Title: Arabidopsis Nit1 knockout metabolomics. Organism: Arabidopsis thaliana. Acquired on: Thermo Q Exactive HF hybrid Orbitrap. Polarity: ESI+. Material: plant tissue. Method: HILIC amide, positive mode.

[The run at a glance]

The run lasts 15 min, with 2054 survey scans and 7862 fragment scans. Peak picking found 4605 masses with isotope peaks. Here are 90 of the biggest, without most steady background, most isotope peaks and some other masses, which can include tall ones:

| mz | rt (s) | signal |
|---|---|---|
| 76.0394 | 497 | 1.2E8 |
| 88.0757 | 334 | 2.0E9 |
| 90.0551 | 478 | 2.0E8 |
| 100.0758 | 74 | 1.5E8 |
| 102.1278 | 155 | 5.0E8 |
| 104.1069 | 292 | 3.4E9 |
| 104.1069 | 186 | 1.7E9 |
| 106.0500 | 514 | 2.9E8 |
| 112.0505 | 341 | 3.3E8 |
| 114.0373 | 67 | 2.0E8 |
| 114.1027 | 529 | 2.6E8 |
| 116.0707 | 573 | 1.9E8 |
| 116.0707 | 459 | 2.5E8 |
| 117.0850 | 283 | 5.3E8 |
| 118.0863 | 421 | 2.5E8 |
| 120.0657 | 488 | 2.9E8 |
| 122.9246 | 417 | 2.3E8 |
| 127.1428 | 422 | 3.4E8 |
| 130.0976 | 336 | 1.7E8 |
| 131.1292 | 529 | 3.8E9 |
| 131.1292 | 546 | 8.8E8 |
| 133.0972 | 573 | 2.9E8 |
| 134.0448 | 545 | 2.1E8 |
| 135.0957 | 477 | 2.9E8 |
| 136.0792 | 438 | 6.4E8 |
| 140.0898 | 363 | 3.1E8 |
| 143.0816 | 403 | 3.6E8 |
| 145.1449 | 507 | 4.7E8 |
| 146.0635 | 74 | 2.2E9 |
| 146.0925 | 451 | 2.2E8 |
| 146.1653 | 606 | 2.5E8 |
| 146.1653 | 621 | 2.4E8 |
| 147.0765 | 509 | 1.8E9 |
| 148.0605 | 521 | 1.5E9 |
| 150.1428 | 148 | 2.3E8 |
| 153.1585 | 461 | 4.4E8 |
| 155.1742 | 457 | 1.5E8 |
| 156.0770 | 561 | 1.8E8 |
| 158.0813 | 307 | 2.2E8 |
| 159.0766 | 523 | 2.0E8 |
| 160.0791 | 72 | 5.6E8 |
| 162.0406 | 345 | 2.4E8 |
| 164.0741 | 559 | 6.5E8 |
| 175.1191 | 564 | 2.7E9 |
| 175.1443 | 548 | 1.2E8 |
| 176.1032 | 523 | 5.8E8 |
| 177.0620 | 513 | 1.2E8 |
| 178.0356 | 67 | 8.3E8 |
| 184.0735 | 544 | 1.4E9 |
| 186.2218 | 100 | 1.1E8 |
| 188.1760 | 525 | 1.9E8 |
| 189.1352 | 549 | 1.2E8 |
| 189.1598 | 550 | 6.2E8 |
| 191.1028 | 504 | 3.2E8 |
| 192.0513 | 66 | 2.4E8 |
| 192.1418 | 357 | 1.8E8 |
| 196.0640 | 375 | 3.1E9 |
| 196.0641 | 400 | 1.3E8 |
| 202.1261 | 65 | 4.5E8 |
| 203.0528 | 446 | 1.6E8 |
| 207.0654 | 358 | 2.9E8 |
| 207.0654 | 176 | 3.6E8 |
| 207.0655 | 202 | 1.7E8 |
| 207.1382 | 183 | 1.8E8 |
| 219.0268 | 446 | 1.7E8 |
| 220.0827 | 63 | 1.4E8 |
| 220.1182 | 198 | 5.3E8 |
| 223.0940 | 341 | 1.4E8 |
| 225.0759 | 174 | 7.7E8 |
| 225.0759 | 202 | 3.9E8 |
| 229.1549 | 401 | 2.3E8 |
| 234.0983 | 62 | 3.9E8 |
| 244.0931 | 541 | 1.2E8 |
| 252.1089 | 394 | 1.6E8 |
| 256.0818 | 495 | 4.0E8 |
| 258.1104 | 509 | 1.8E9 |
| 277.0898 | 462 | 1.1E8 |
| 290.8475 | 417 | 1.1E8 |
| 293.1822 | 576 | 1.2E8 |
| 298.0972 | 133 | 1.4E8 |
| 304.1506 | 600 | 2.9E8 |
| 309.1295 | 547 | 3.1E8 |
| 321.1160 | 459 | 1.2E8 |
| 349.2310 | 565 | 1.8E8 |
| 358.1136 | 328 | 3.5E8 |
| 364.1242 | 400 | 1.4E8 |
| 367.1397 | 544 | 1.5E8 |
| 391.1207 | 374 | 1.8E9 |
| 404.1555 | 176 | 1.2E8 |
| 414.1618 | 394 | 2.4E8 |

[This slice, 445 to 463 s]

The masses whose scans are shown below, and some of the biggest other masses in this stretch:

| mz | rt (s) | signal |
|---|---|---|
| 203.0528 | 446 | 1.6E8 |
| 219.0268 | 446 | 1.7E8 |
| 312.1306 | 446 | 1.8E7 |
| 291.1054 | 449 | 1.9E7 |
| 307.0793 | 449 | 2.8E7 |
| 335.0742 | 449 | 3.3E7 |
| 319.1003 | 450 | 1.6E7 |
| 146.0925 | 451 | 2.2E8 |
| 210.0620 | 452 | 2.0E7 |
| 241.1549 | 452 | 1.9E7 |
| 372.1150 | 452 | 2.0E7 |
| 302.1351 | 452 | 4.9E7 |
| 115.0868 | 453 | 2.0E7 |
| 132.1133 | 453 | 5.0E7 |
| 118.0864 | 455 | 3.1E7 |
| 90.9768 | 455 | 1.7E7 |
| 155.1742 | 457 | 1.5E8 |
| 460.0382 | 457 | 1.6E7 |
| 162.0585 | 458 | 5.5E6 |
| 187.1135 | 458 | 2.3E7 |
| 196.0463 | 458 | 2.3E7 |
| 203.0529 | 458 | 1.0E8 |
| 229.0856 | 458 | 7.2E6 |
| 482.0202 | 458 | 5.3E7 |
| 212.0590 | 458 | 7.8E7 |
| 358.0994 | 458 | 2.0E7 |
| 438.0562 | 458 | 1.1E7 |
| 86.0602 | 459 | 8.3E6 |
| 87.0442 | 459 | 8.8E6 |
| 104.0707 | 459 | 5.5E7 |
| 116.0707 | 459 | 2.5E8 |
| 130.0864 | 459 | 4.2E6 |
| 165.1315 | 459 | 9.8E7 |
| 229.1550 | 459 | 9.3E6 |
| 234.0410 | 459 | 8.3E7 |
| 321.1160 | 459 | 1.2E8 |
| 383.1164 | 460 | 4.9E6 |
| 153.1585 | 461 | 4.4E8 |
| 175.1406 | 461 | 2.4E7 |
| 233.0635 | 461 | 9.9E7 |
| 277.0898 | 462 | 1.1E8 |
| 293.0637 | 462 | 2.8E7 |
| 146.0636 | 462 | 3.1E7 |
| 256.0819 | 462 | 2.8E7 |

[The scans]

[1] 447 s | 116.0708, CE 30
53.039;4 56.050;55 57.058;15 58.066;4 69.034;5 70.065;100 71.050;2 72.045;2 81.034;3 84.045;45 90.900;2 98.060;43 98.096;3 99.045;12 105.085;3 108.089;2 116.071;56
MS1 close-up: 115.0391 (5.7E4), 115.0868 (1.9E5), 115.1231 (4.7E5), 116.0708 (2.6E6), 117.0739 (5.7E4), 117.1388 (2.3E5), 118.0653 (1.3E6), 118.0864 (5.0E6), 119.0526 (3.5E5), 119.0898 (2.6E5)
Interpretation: Composition C5H10NO2+; not identified further. Possibly formed in the source. (p = 1.00).
Peak assignments:
- 53.039 C4H5+
- 56.050 C3H6N+
- 69.034 C4H5O+
- 70.065 C4H8N+
- 84.045 C4H6NO+
- 98.060 C5H8NO+
- 99.045 C5H7O2+
- 116.071 C5H10NO2+ precursor

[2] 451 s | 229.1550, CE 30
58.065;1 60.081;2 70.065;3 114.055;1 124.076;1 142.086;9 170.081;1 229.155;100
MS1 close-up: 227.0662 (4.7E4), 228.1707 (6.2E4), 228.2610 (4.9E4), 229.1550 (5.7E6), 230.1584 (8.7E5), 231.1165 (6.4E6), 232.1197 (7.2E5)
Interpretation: [M]+ of C11H21N2O3, probably Tmap, CC(C(=O)N1CCCC1C(=O)[O-])[N+](C)(C)C. (p = 0.71). Class: Carboxylic acids and derivatives.
Possible structures for C11H20N2O3 [M]+ (probability):
- Tmap, CC(C(=O)N1CCCC1C(=O)[O-])[N+](C)(C)C 71%
- other 29%
Peak assignments:
- 58.065 C3H8N+
- 60.081 C3H10N+ protonated trimethylamine
- 70.065 C4H8N+ pyrrolinium (proline/pyrrolidine immonium)
- 114.055 C5H8NO2+
- 124.076 C7H10NO+
- 142.086 C7H12NO2+
- 170.081 C8H12NO3+
- 229.155 C11H21N2O3+ precursor

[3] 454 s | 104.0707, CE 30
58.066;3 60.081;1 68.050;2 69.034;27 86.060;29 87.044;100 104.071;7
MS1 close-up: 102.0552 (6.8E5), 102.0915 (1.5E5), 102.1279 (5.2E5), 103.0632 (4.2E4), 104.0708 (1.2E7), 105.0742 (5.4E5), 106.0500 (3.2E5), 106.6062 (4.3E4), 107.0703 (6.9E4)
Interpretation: Composition C4H10NO2+; not identified further. (p = 1.00).
Peak assignments:
- 69.034 C4H5O+
- 86.060 C4H8NO+
- 87.044 C4H7O2+
- 104.071 C4H10NO2+ precursor

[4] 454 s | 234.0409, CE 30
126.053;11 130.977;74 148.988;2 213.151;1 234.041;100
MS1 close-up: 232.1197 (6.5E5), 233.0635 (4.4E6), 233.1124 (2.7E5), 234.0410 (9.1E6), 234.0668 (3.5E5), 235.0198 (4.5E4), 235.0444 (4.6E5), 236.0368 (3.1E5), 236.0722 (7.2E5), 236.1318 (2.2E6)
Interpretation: Tentative composition C6H13NNaO5S+. (p = 0.65).
Possible structures for C6H13NO5S [M+Na]+ (probability):
- C[N+](C)(CCS(=O)(=O)O)CC(=O)[O-] (in silico) 15%
- other 85%
Peak assignments:
- 126.053 C4H9NNaO2+
- 130.977 C2H4NaO3S+
- 234.041 C6H13NNaO5S+ precursor

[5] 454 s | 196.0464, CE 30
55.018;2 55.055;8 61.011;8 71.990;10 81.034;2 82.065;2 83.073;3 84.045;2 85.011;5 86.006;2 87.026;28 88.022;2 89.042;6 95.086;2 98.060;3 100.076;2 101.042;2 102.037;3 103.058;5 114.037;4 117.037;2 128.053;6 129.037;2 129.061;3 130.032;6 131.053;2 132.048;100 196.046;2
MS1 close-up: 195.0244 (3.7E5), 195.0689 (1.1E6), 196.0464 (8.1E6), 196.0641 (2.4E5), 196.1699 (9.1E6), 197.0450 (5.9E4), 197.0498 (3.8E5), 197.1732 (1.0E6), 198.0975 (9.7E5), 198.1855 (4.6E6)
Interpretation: Likely formula C6H13NO2S2 ([M+H]+, ion C6H14NO2S2+). (p = 0.98).
Peak assignments:
- 55.055 C4H7+
- 61.011 C2H5S+
- 71.990 C2H2NS+
- 85.011 C4H5S+
- 87.026 C4H7S+
- 89.042 C4H9S+
- 103.058 C5H11S+
- 114.037 C5H8NS+
- 128.053 C6H10NS+
- 130.032 C5H8NOS+
- 132.048 C5H10NOS+
- 196.046 C6H14NO2S2+ precursor

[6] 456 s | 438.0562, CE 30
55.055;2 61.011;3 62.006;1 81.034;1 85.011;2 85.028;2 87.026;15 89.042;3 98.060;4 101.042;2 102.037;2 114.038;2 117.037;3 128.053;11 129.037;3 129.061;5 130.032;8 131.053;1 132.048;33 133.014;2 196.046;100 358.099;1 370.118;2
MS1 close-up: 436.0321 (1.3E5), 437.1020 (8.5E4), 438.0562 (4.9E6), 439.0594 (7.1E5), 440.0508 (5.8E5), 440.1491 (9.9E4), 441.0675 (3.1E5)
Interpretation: Glucoraphanin, C12H23NO10S3, [M+H]+, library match (level 2). SMILES C(O)C1OC(SC(CCCCS(C)=O)=NOS(=O)(=O)O)C(O)C(O)C1O.
Peak assignments:
- 55.055 C4H7+
- 61.011 C2H5S+
- 62.006 CH4NS+
- 81.034 C5H5O+
- 85.011 C4H5S+
- 85.028 C4H5O2+
- 87.026 C4H7S+
- 89.042 C4H9S+
- 98.060 C5H8NO+
- 101.042 C5H9S+
- 102.037 C4H8NS+
- 114.038 C5H8NS+
- 117.037 C5H9OS+
- 128.053 C6H10NS+
- 129.037 C6H9OS+
- 130.032 C5H8NOS+
- 131.053 C6H11OS+
- 132.048 C5H10NOS+

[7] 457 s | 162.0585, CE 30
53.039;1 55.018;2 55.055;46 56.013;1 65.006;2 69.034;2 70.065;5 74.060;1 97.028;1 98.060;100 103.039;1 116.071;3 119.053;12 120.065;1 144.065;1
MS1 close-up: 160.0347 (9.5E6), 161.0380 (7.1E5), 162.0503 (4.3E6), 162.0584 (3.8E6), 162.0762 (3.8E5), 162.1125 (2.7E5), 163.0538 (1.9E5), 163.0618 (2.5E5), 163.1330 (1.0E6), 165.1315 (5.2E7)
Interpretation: Likely formula C6H11NO2S ([M+H]+, ion C6H12NO2S+). (p = 0.75) The spectrum may be mixed.
Possible structures for C6H11NO2S [M+H]+ (probability):
- C[S+]([O-])CCCCN=C=O (in silico) 19%
- other 81%
Peak assignments:
- 55.055 C4H7+
- 70.065 C4H8N+
- 98.060 C5H8NO+
- 119.053 C5H11OS+

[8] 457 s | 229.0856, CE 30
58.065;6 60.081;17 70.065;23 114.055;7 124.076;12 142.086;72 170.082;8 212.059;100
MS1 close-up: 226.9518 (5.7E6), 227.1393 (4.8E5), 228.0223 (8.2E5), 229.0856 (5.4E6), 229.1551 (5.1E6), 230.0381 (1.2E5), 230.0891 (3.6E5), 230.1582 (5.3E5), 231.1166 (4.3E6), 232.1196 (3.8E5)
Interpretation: Appears at about the same time as scan 4, and the two masses fit one molecule, C6H13NO5S, as [M+Na]+ there and [M+NH4]+ here. Going by this scan only: Losses from the precursor: NH3 to 212.059. Fragments with one fitting formula: 124.076 C7H10NO+, 70.065 C4H8N+, 60.081 C3H10N+, 58.065 C3H8N+. Commonly read as 70.065 (proline immonium), though other structures fit.

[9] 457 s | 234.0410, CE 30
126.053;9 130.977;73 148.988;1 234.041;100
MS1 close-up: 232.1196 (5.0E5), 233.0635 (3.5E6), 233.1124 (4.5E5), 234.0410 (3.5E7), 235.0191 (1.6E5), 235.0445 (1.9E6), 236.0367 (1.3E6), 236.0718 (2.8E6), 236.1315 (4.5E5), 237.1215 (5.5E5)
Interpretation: Tentative composition C6H13NNaO5S+. (p = 0.65).
Possible structures for C6H13NO5S [M+Na]+ (probability):
- C[N+](C)(CCS(=O)(=O)O)CC(=O)[O-] (in silico) 15%
- other 85%
Peak assignments:
- 126.053 C4H9NNaO2+
- 130.977 C2H4NaO3S+
- 234.041 C6H13NNaO5S+ precursor

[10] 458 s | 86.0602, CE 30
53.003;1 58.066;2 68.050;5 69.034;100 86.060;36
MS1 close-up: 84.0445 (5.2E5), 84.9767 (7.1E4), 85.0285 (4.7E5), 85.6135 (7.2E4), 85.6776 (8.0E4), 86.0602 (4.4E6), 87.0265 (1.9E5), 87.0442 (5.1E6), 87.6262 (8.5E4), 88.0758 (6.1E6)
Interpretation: Appears at about the same time as scan 3, and the two masses fit one molecule, C4H9NO2, as [M+H]+ there and [M+H-H2O]+ here. That would make the ion C4H8NO+.
Peak assignments:
- 68.050 C4H6N+
- 69.034 C4H5O+
- 86.060 C4H8NO+ precursor

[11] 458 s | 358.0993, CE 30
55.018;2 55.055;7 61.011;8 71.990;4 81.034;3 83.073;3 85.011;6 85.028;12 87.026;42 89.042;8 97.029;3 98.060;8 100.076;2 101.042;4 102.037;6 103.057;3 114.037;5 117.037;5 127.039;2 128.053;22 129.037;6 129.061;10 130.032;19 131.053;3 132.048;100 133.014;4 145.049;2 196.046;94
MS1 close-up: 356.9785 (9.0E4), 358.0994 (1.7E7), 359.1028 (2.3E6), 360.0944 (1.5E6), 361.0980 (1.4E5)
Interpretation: [M+H]+ of C12H23NO7S2; a weak lead is CS(=O)CCCCC(=NO)SC1OC(CO)C(O)C(O)C1O or something close to it. (p = 0.54). Class: Organooxygen compounds.
Possible structures for C12H23NO7S2 [M+H]+ (probability):
- CS(=O)CCCCC(=NO)SC1OC(CO)C(O)C(O)C1O 40%
- other 60%
Peak assignments:
- 55.055 C4H7+
- 61.011 C2H5S+
- 85.011 C4H5S+
- 85.028 C4H5O2+
- 87.026 C4H7S+
- 89.042 C4H9S+
- 98.060 C5H8NO+
- 102.037 C4H8NS+
- 114.037 C5H8NS+
- 117.037 C5H9OS+
- 128.053 C6H10NS+
- 129.037 C6H9OS+
- 130.032 C5H8NOS+
- 132.048 C5H10NOS+
- 196.046 C6H14NO2S2+

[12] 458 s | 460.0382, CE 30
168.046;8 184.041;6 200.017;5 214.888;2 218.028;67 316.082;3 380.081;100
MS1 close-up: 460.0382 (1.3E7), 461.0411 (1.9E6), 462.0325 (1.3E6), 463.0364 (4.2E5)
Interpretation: Appears at about the same time as scan 6, and the two masses fit one molecule, C12H23NO10S3, as [M+H]+ there and [M+Na]+ here. [M+Na]+ of C12H23NO10S3, probably Glucoraphanin, C[S+]([O-])CCCCC(=NOS(=O)(=O)O)SC1OC(CO)C(O)C(O)C1O. (p = 0.82).
Possible structures for C12H23NO10S3 [M+Na]+ (probability):
- Glucoraphanin, C[S+]([O-])CCCCC(=NOS(=O)(=O)O)SC1OC(CO)C(O)C(O)C1O 82%
- other 18%
Peak assignments:
- 184.041 C6H11NNaO2S+
- 380.081 C12H23NNaO7S2+

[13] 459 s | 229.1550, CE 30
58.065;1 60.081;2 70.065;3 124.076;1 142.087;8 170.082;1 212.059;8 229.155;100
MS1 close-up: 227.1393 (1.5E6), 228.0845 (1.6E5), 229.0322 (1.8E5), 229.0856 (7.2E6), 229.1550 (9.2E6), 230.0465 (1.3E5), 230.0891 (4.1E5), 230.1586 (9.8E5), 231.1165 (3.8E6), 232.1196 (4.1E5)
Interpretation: Tentative composition C11H21N2O3+. (p = 0.88).
Possible structures for C11H20N2O3 [M]+ (probability):
- Tmap, CC(C(=O)N1CCCC1C(=O)[O-])[N+](C)(C)C 10%
- other 90%
Peak assignments:
- 58.065 C3H8N+
- 60.081 C3H10N+
- 70.065 C4H8N+
- 124.076 C7H10NO+
- 142.087 C7H12NO2+
- 170.082 C8H12NO3+
- 229.155 C11H21N2O3+ precursor

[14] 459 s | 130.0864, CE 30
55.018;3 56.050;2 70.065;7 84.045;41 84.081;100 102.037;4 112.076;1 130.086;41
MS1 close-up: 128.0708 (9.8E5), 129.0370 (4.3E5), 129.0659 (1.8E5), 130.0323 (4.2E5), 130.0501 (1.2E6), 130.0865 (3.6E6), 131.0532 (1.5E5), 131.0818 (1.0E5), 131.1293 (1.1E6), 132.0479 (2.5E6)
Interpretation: Likely formula C6H11NO2 ([M+H]+, ion C6H12NO2+). (p = 0.99). Class: Carboxylic acids and derivatives.
Possible structures for C6H11NO2 [M+H]+ (probability):
- Pipecolic acid, O=C(O)C1CCCCN1 35%
- other 65%
Peak assignments:
- 70.065 C4H8N+
- 84.045 C4H6NO+
- 84.081 C5H10N+
- 130.086 C6H12NO2+ precursor

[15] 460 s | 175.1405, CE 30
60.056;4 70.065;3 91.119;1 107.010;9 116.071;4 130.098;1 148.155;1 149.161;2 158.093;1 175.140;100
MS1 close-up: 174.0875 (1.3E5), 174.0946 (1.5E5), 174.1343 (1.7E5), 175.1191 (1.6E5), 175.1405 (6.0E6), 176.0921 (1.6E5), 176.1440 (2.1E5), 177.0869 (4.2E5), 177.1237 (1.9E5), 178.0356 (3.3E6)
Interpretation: Not annotated.

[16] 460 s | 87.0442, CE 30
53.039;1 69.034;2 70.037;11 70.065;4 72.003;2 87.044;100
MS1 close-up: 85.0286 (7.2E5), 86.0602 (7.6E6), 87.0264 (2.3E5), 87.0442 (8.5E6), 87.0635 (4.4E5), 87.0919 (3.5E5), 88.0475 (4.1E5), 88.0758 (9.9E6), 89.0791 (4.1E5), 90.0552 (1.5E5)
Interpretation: Appears at about the same time as scan 3, and the two masses fit one molecule, C4H9NO2, as [M+H]+ there and [M+H-NH3]+ here. From this scan alone: Losses from the precursor: H2O to 69.034. Fragments with one fitting formula: 69.034 C4H5O+.

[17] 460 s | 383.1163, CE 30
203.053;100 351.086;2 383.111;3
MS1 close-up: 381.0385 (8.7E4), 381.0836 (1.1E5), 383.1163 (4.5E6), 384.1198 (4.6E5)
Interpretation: Tentative composition C12H24NaO12+. A better scan would help confirm this. (p = 0.81).
Peak assignments:
- 203.053 C6H12NaO6+

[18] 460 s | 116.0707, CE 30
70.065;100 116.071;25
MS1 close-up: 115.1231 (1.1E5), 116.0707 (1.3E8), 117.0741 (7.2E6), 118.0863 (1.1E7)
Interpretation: [M+H]+ of C5H9NO2, probably Proline, O=C(O)C1CCCN1. (p = 0.83). Class: Carboxylic acids and derivatives. A better scan would help confirm this.
Possible structures for C5H9NO2 [M+H]+ (probability):
- Proline, O=C(O)C1CCCN1 83%
- other 17%
Peak assignments:
- 70.065 C4H8N+ pyrrolinium (proline/pyrrolidine immonium)
- 116.071 C5H10NO2+ precursor

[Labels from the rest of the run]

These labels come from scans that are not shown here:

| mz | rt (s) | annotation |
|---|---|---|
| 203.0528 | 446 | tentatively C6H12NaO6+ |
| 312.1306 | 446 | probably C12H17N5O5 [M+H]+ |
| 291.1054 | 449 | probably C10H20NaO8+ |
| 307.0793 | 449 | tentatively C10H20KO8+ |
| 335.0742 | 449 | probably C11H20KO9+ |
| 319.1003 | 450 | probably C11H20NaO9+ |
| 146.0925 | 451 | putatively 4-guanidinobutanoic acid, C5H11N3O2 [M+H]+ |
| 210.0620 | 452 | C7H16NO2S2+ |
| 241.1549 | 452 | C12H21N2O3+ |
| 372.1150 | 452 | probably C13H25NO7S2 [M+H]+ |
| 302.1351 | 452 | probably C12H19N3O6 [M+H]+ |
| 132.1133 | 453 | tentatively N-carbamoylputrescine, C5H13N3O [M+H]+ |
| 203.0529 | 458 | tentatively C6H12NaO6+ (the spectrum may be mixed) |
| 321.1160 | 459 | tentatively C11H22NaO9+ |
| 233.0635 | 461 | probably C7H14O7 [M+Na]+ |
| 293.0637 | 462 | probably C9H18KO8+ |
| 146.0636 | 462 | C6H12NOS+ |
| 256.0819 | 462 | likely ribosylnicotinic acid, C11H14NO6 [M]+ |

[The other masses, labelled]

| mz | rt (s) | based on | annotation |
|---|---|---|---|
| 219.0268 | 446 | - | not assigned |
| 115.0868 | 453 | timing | probably [M+H-NH3]+ of the molecule that gives 132.1133 (tentatively N-carbamoylputrescine) |
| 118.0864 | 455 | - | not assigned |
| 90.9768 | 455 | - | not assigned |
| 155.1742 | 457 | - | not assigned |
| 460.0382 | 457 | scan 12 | likely Glucoraphanin, C12H23NO10S3 [M+Na]+ |
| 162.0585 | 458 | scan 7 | probably C6H11NO2S [M+H]+ (the spectrum may be mixed) |
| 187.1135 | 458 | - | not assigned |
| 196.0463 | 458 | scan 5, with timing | C6H14NO2S2+, probably an in-source fragment of the molecule that gives 358.0994 (tentatively CS(=O)CCCCC(=NO)SC1OC(CO)C(O)C(O)C1O or an isomer) |
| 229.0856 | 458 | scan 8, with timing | probably [M+NH4]+ of the molecule that gives 234.0410 (tentatively C6H13NO5S) |
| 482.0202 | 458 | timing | probably [M+2Na-H]+ of the molecule that gives 460.0382 (likely Glucoraphanin) |
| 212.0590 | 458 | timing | probably [M+H]+ of the molecule that gives 234.0410 (tentatively C6H13NO5S) |
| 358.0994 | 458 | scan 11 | tentatively CS(=O)CCCCC(=NO)SC1OC(CO)C(O)C(O)C1O or an isomer, C12H23NO7S2 [M+H]+ |
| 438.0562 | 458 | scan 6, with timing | probably [M+H]+ of the molecule that gives 460.0382 (likely Glucoraphanin) |
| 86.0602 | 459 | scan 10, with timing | probably [M+H-H2O]+ of the molecule that gives 104.0707 (C4H9NO2) |
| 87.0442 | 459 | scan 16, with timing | probably [M+H-NH3]+ of the molecule that gives 104.0707 (C4H9NO2) |
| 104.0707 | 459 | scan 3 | C4H10NO2+, which with 86.0602 and 87.0442 fits [M+H]+ of C4H9NO2 |
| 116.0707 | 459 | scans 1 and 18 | likely Proline, C5H9NO2 [M+H]+ |
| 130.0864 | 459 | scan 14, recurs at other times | probably C6H11NO2 [M+H]+ (perhaps background, or a peak's tail) |
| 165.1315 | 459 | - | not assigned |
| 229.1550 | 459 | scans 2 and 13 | likely Tmap, C11H21N2O3 [M]+ |
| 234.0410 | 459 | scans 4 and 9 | tentatively C6H13NNaO5S+, which with 212.0590 and 229.0856 fits [M+Na]+ of C6H13NO5S |
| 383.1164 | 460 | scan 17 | tentatively C12H24NaO12+ |
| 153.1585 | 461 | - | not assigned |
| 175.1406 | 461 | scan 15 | not assigned |
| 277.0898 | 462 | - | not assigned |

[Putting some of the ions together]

- At 453 s, 2 masses probably come from one molecule, tentatively N-carbamoylputrescine (C5H13N3O): 132.1133 [M+H]+ and 115.0868 [M+H-NH3]+.
- At 457 s, 3 masses probably come from one molecule, likely Glucoraphanin (C12H23NO10S3): 460.0382 [M+Na]+, 438.0562 [M+H]+ and 482.0202 [M+2Na-H]+.
- At 458 s, 2 masses probably come from one molecule, tentatively CS(=O)CCCCC(=NO)SC1OC(CO)C(O)C(O)C1O or an isomer (C12H23NO7S2): 358.0994 [M+H]+ and 196.0463 fragment.
- At 459 s, 3 masses probably come from one molecule, C6H13NO5S: 234.0410 [M+Na]+, 212.0590 [M+H]+ and 229.0856 [M+NH4]+.
- At 459 s, 3 masses probably come from one molecule, C4H9NO2: 104.0707 [M+H]+, 86.0602 [M+H-H2O]+ and 87.0442 [M+H-NH3]+.